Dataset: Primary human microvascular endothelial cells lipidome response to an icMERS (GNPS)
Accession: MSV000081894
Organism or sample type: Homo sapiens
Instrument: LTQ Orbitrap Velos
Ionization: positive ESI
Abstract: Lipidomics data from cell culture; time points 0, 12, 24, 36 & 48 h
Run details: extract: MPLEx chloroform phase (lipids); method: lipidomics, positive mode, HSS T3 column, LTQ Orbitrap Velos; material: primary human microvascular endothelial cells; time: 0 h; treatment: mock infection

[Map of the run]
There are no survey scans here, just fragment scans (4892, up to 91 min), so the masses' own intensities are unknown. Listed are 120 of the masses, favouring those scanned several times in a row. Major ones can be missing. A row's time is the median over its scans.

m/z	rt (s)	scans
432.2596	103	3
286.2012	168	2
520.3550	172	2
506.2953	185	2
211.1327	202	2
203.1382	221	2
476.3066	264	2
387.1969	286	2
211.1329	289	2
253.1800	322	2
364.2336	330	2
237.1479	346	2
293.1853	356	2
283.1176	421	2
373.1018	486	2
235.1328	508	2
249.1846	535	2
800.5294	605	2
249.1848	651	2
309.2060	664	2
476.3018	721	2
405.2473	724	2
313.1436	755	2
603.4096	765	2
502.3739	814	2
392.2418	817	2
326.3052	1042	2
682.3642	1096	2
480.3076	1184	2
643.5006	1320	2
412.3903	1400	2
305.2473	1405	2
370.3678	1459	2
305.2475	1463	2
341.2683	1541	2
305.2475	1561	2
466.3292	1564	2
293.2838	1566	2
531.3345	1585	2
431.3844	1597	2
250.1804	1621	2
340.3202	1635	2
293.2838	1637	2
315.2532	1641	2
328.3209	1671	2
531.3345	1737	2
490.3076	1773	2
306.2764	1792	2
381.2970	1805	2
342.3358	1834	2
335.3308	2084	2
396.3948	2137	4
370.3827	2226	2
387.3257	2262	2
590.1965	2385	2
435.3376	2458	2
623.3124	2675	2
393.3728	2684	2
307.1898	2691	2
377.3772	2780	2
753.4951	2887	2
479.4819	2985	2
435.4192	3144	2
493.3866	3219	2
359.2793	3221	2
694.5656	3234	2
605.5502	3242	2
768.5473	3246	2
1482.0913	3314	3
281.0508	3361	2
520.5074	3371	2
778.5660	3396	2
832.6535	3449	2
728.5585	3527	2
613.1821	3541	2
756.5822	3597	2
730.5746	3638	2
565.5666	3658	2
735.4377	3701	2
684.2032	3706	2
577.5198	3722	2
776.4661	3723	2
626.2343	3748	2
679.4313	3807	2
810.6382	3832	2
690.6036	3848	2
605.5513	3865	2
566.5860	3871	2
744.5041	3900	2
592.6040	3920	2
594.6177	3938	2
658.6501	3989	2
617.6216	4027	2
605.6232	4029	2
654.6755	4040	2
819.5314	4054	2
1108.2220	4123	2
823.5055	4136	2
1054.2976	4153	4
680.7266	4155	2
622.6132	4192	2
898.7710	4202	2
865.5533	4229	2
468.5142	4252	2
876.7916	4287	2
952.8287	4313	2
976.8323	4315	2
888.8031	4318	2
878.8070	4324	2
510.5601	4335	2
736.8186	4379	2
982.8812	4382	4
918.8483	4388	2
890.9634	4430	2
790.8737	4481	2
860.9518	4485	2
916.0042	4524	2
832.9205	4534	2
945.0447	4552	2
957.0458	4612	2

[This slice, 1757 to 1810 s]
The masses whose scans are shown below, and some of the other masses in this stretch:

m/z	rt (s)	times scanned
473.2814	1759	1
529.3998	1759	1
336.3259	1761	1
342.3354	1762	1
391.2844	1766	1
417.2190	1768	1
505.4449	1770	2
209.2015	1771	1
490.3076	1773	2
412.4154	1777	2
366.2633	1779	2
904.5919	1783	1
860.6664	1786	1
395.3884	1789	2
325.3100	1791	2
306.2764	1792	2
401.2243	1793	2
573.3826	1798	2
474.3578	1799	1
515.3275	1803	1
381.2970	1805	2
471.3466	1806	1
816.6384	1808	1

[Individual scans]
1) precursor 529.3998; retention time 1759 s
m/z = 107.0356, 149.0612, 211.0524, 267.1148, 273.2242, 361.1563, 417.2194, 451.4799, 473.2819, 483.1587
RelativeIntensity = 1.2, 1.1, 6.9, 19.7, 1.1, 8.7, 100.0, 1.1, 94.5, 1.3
Tentative composition C32H53N2O4+. This ion alone may not settle the call. Much of the strong signal is not assigned to this ion.

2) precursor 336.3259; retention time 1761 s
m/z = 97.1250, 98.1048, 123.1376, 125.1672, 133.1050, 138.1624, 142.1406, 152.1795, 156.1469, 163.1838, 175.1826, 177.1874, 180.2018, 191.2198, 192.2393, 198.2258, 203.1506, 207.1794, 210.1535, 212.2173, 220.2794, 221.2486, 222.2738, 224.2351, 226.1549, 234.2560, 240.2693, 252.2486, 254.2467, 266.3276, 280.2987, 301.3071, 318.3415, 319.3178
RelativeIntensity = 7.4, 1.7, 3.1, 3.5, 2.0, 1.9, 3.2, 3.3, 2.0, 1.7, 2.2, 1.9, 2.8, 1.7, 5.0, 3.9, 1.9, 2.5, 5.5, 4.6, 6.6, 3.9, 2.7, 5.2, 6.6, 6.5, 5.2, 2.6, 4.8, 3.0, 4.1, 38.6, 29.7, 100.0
Composition C22H42NO+; not identified further. This scan alone may not settle the call. Much of the strong signal is not assigned to this ion.

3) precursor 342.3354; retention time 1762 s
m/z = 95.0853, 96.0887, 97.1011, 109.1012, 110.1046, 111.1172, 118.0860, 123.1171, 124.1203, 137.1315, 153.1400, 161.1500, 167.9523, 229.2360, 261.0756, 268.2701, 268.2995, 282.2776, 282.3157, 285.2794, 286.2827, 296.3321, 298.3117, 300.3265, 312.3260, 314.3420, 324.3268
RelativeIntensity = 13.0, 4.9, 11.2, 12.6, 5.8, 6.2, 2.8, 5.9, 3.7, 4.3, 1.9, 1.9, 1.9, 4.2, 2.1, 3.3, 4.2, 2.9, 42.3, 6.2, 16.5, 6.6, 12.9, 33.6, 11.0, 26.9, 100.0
Tentative composition C21H44NO2+. Estimated probability 0.51.
Assigned peaks:
95.0853: C7H11+
97.1011: C7H13+
109.1012: C8H13+
111.1172: C8H15+
123.1171: C9H15+
268.2995: C18H38N+ (C3H6O2 lost)
282.3157: C19H40N+ (C2H4O2 lost)
285.2794: C18H37O2+ (C3H7N lost)
296.3321: C20H42N+ (CH2O2 lost)
298.3117: C19H40NO+ (C2H4O lost)
300.3265: C19H42NO+ (C2H2O lost)
312.3260: C20H42NO+ (CH2O lost)
314.3420: C20H44NO+ (CO lost)
324.3268: C21H42NO+ (H2O lost)

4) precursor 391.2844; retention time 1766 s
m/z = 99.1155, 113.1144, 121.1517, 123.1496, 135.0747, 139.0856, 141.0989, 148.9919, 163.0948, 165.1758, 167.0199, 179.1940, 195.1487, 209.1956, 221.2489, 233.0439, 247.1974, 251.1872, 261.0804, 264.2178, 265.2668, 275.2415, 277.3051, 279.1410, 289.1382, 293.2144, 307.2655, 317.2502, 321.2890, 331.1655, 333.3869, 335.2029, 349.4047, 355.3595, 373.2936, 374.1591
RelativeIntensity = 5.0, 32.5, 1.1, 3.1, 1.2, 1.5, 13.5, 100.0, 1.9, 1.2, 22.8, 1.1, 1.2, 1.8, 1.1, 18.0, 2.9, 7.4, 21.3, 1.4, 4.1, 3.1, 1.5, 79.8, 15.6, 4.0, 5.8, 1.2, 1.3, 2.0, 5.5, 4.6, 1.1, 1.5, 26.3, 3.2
Composition C24H39O4+; not identified further. This scan alone may not settle the call. Much of the strong signal is not assigned to this ion.

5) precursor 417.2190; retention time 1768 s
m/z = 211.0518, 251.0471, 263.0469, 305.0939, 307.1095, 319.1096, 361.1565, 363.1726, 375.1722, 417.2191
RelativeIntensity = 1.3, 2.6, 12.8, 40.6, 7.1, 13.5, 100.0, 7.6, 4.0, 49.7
Mass differences fit C4H8 to 361.1565. Candidate ion formulas, none certain: C24H34O4P+ 0.47. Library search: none.

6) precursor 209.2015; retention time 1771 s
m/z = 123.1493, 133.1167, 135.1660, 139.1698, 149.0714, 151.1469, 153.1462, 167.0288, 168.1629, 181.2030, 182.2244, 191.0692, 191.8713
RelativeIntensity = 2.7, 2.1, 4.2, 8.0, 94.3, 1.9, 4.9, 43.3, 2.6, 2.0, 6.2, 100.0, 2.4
Composition C13H25N2+; not identified further. This scan alone may not settle the call. Much of the strong signal is not assigned to this ion.

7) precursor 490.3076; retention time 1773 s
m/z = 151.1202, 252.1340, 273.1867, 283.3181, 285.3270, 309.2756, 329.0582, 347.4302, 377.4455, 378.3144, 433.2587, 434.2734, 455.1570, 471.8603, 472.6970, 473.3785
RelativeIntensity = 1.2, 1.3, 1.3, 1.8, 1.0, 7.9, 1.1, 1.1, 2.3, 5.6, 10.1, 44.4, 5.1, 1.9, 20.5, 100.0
Tentative composition C28H45NO4P+. This ion alone may not settle the call. Much of the strong signal is not assigned to this ion.

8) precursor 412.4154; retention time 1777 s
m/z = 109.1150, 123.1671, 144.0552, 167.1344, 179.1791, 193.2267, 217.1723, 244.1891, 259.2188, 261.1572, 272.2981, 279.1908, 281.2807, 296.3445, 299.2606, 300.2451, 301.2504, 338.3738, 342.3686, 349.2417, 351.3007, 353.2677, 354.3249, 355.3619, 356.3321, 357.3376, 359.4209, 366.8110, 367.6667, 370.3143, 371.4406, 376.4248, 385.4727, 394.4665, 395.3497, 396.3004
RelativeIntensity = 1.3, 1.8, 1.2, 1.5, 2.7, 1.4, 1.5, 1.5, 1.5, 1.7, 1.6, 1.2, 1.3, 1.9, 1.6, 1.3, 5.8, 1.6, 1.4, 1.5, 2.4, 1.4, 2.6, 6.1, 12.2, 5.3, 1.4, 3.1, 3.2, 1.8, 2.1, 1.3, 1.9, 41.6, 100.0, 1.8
Tentative composition C26H54NO2+. This scan alone may not settle the call. Much of the strong signal is not assigned to this ion.

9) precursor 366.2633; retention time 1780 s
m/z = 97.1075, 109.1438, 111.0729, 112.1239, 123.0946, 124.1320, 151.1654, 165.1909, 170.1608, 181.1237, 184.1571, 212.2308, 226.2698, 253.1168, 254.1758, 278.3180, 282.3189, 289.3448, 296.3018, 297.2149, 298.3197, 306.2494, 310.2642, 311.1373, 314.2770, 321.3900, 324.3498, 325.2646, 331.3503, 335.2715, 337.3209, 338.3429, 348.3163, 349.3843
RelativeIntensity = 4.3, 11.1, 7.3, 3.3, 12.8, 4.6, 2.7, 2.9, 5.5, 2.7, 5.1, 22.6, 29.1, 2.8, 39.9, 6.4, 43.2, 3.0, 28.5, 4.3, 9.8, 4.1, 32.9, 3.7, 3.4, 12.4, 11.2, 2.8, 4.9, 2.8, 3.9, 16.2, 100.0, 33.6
Tentative composition C21H36NO4+. Much of the strong signal is not assigned to this ion.

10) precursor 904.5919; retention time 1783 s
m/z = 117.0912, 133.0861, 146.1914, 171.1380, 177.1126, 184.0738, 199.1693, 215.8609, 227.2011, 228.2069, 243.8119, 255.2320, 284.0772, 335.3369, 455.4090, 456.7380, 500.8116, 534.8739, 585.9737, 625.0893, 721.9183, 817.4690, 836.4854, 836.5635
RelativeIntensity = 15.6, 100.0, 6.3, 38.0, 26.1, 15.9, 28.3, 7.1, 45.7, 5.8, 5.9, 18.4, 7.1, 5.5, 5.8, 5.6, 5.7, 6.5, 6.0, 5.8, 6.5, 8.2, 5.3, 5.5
Low-mass fragments fit 171.1380 C10H19O2+, 133.0861 C6H13O3+, 117.0912 C6H13O2+. Commonly read as 133.0861 (polyethylene glycol unit), though other structures fit. No formula scored well. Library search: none.

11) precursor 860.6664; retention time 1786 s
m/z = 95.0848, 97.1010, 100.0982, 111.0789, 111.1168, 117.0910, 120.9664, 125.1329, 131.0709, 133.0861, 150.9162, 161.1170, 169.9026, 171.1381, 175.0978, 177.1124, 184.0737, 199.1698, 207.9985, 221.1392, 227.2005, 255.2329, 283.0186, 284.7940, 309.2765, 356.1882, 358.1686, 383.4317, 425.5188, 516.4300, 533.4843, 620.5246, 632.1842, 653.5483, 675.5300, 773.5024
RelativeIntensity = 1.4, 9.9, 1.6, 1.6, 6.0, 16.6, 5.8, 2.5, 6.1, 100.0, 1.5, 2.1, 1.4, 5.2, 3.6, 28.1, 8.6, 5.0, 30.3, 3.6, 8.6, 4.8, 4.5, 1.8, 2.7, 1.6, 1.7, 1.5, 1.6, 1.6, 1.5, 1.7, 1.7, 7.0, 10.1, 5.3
[M+NH4]+ of C44H90O14; a weak lead is CCCCCCCCCCCCCCCCCCOCCOCCOCCOCCOCCOCCOCCOCCOCCOCCOCCOCCOCCO or something close to it. Estimated probability 0.50. Class: Organooxygen compounds.
Assigned peaks:
97.1010: C7H13+
111.1168: C8H15+
117.0910: C6H13O2+
131.0709: C6H11O3+
133.0861: C6H13O3+
171.1381: C10H19O2+
177.1124: C8H17O4+
199.1698: C12H23O2+
227.2005: C14H27O2+
255.2329: C16H31O2+

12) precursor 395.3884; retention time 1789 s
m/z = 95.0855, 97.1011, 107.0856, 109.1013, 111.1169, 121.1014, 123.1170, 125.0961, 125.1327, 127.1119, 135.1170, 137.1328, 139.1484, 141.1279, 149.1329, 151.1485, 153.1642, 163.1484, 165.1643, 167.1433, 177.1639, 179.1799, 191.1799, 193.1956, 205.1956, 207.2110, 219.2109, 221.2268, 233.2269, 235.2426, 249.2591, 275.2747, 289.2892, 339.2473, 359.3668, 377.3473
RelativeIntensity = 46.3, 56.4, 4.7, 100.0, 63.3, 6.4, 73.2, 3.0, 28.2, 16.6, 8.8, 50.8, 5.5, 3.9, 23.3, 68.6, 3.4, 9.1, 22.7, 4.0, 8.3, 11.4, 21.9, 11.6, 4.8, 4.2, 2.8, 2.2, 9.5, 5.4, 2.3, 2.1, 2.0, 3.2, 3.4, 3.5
Likely formula C26H50O2 ([M+H]+, ion C26H51O2+). Estimated probability 0.81.
Assigned peaks:
95.0855: C7H11+
97.1011: C7H13+
107.0856: C8H11+
109.1013: C8H13+
111.1169: C8H15+
121.1014: C9H13+
123.1170: C9H15+
125.1327: C9H17+
127.1119: C8H15O+
135.1170: C10H15+
137.1328: C10H17+
139.1484: C10H19+
149.1329: C11H17+
151.1485: C11H19+
163.1484: C12H19+
165.1643: C12H21+
177.1639: C13H21+
179.1799: C13H23+
191.1799: C14H23+
193.1956: C14H25+
205.1956: C15H25+
207.2110: C15H27+ (C11H24O2 lost)
235.2426: C17H31+ (C9H20O2 lost)

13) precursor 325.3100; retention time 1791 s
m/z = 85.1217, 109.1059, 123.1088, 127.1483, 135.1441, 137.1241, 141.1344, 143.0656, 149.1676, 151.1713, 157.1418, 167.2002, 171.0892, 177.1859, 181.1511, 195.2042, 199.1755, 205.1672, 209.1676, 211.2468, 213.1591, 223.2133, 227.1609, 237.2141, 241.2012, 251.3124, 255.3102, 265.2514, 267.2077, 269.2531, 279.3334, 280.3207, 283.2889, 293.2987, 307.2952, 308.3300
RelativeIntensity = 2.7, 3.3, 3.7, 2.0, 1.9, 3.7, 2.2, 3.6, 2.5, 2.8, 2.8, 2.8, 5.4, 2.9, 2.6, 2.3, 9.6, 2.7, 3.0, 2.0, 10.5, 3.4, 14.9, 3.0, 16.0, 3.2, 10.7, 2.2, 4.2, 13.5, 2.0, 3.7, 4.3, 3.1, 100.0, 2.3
Composition C21H41O2+; not identified further. This scan alone may not settle the call.

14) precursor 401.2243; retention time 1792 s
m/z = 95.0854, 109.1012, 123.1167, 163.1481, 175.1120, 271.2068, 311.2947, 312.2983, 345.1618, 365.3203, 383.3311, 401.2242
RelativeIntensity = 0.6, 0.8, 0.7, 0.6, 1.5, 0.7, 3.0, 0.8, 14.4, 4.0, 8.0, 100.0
Mass differences fit C4H8 to 345.1618. Low-mass fragments fit 109.1012 C8H13+. No formula scored well. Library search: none.

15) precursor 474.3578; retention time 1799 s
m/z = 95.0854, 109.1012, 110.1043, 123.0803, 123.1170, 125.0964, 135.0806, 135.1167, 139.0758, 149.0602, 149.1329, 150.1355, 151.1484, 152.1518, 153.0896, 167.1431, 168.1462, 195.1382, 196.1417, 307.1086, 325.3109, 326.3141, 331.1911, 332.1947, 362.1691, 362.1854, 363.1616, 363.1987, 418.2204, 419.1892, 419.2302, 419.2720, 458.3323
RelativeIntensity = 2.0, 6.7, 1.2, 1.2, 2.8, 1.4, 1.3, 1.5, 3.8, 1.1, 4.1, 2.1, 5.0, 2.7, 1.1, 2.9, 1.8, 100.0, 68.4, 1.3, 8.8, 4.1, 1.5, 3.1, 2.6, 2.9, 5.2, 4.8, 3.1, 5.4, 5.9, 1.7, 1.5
Tentative composition C29H48NO4+. This scan alone may not settle the call. Estimated probability 0.77.
Assigned peaks:
109.1012: C8H13+
149.1329: C11H17+
151.1484: C11H19+
195.1382: C12H19O2+
325.3109: C21H41O2+ (C8H7NO2 lost)

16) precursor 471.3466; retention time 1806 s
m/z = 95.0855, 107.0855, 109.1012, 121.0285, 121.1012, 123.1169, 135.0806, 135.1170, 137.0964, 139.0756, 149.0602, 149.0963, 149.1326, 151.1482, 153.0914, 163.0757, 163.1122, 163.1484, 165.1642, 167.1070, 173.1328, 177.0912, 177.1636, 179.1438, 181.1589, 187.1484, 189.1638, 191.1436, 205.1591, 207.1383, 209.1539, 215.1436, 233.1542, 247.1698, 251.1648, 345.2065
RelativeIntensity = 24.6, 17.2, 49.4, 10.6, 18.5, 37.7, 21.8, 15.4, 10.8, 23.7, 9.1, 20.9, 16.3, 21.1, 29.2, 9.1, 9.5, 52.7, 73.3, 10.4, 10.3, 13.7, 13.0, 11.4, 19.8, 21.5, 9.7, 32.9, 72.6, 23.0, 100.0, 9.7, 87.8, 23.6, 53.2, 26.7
Composition C30H47O4+; not identified further. Estimated probability 0.98.
Assigned peaks:
95.0855: C7H11+
107.0855: C8H11+
109.1012: C8H13+
121.0285: C7H5O2+
121.1012: C9H13+
123.1169: C9H15+
135.0806: C9H11O+
135.1170: C10H15+
137.0964: C9H13O+
139.0756: C8H11O2+
149.0602: C9H9O2+
149.0963: C10H13O+
149.1326: C11H17+
151.1482: C11H19+
153.0914: C9H13O2+
163.0757: C10H11O2+
163.1122: C11H15O+
163.1484: C12H19+
165.1642: C12H21+
167.1070: C10H15O2+
173.1328: C13H17+
177.0912: C11H13O2+
177.1636: C13H21+
179.1438: C12H19O+
181.1589: C12H21O+
187.1484: C14H19+
189.1638: C14H21+
191.1436: C13H19O+
205.1591: C14H21O+
207.1383: C13H19O2+
209.1539: C13H21O2+
215.1436: C15H19O+
233.1542: C15H21O2+
247.1698: C16H23O2+
251.1648: C15H23O3+
345.2065: C21H29O4+ (C9H18 lost)

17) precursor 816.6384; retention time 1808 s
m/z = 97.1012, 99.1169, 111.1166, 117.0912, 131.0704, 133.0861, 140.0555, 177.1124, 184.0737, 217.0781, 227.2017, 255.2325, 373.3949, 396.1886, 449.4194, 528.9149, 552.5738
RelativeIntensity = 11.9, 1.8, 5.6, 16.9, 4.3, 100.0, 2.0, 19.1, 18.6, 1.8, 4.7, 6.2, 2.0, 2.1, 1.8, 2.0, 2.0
Likely formula C42H86O13 ([M+NH4]+, ion C42H90NO13+). Estimated probability 0.91. Class: Organooxygen compounds.
Assigned peaks:
97.1012: C7H13+
111.1166: C8H15+
117.0912: C6H13O2+
131.0704: C6H11O3+
133.0861: C6H13O3+
177.1124: C8H17O4+
227.2017: C14H27O2+
255.2325: C16H31O2+
Structure candidates for C42H86O13 [M+NH4]+, most likely first:
CCCCCCCCCCCCCCCCCCOCCOCCOCCOCCOCCOCCOCCOCCOCCOCCOCCOCCO (0.49)
something else (0.51)

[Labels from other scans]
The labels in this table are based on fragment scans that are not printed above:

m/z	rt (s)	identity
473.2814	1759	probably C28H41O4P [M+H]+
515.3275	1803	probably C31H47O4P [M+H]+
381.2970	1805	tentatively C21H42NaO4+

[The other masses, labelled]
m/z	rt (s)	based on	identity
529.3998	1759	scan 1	tentatively C32H53N2O4+ (the spectrum may be mixed)
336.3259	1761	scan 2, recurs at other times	probably C22H42NO+ (the spectrum may be mixed) (perhaps background, or a peak's tail)
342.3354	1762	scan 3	tentatively C21H44NO2+
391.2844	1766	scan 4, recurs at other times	probably C24H39O4+ (the spectrum may be mixed) (perhaps background, or a peak's tail)
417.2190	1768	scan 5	unknown
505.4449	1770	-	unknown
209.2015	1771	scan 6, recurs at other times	probably C13H25N2+ (the spectrum may be mixed) (perhaps background, or a peak's tail)
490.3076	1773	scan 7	tentatively C28H45NO4P+ (the spectrum may be mixed)
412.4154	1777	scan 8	tentatively C26H54NO2+ (the spectrum may be mixed)
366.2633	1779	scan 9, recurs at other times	tentatively C21H36NO4+ (the spectrum may be mixed) (perhaps background, or a peak's tail)
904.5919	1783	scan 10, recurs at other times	unknown (perhaps background, or a peak's tail)
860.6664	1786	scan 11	tentatively CCCCCCCCCCCCCCCCCCOCCOCCOCCOCCOCCOCCOCCOCCOCCOCCOCCOCCOCCO or an isomer, C44H90O14 [M+NH4]+, usually a lab contaminant
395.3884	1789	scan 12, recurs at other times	probably C26H50O2 [M+H]+ (perhaps background, or a peak's tail)
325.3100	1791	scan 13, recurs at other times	probably C21H41O2+ (perhaps background, or a peak's tail)
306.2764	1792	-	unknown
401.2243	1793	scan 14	unknown
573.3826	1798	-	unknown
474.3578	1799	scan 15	tentatively C29H48NO4+
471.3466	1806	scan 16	C30H47O4+
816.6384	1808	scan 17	probably C42H86O13 [M+NH4]+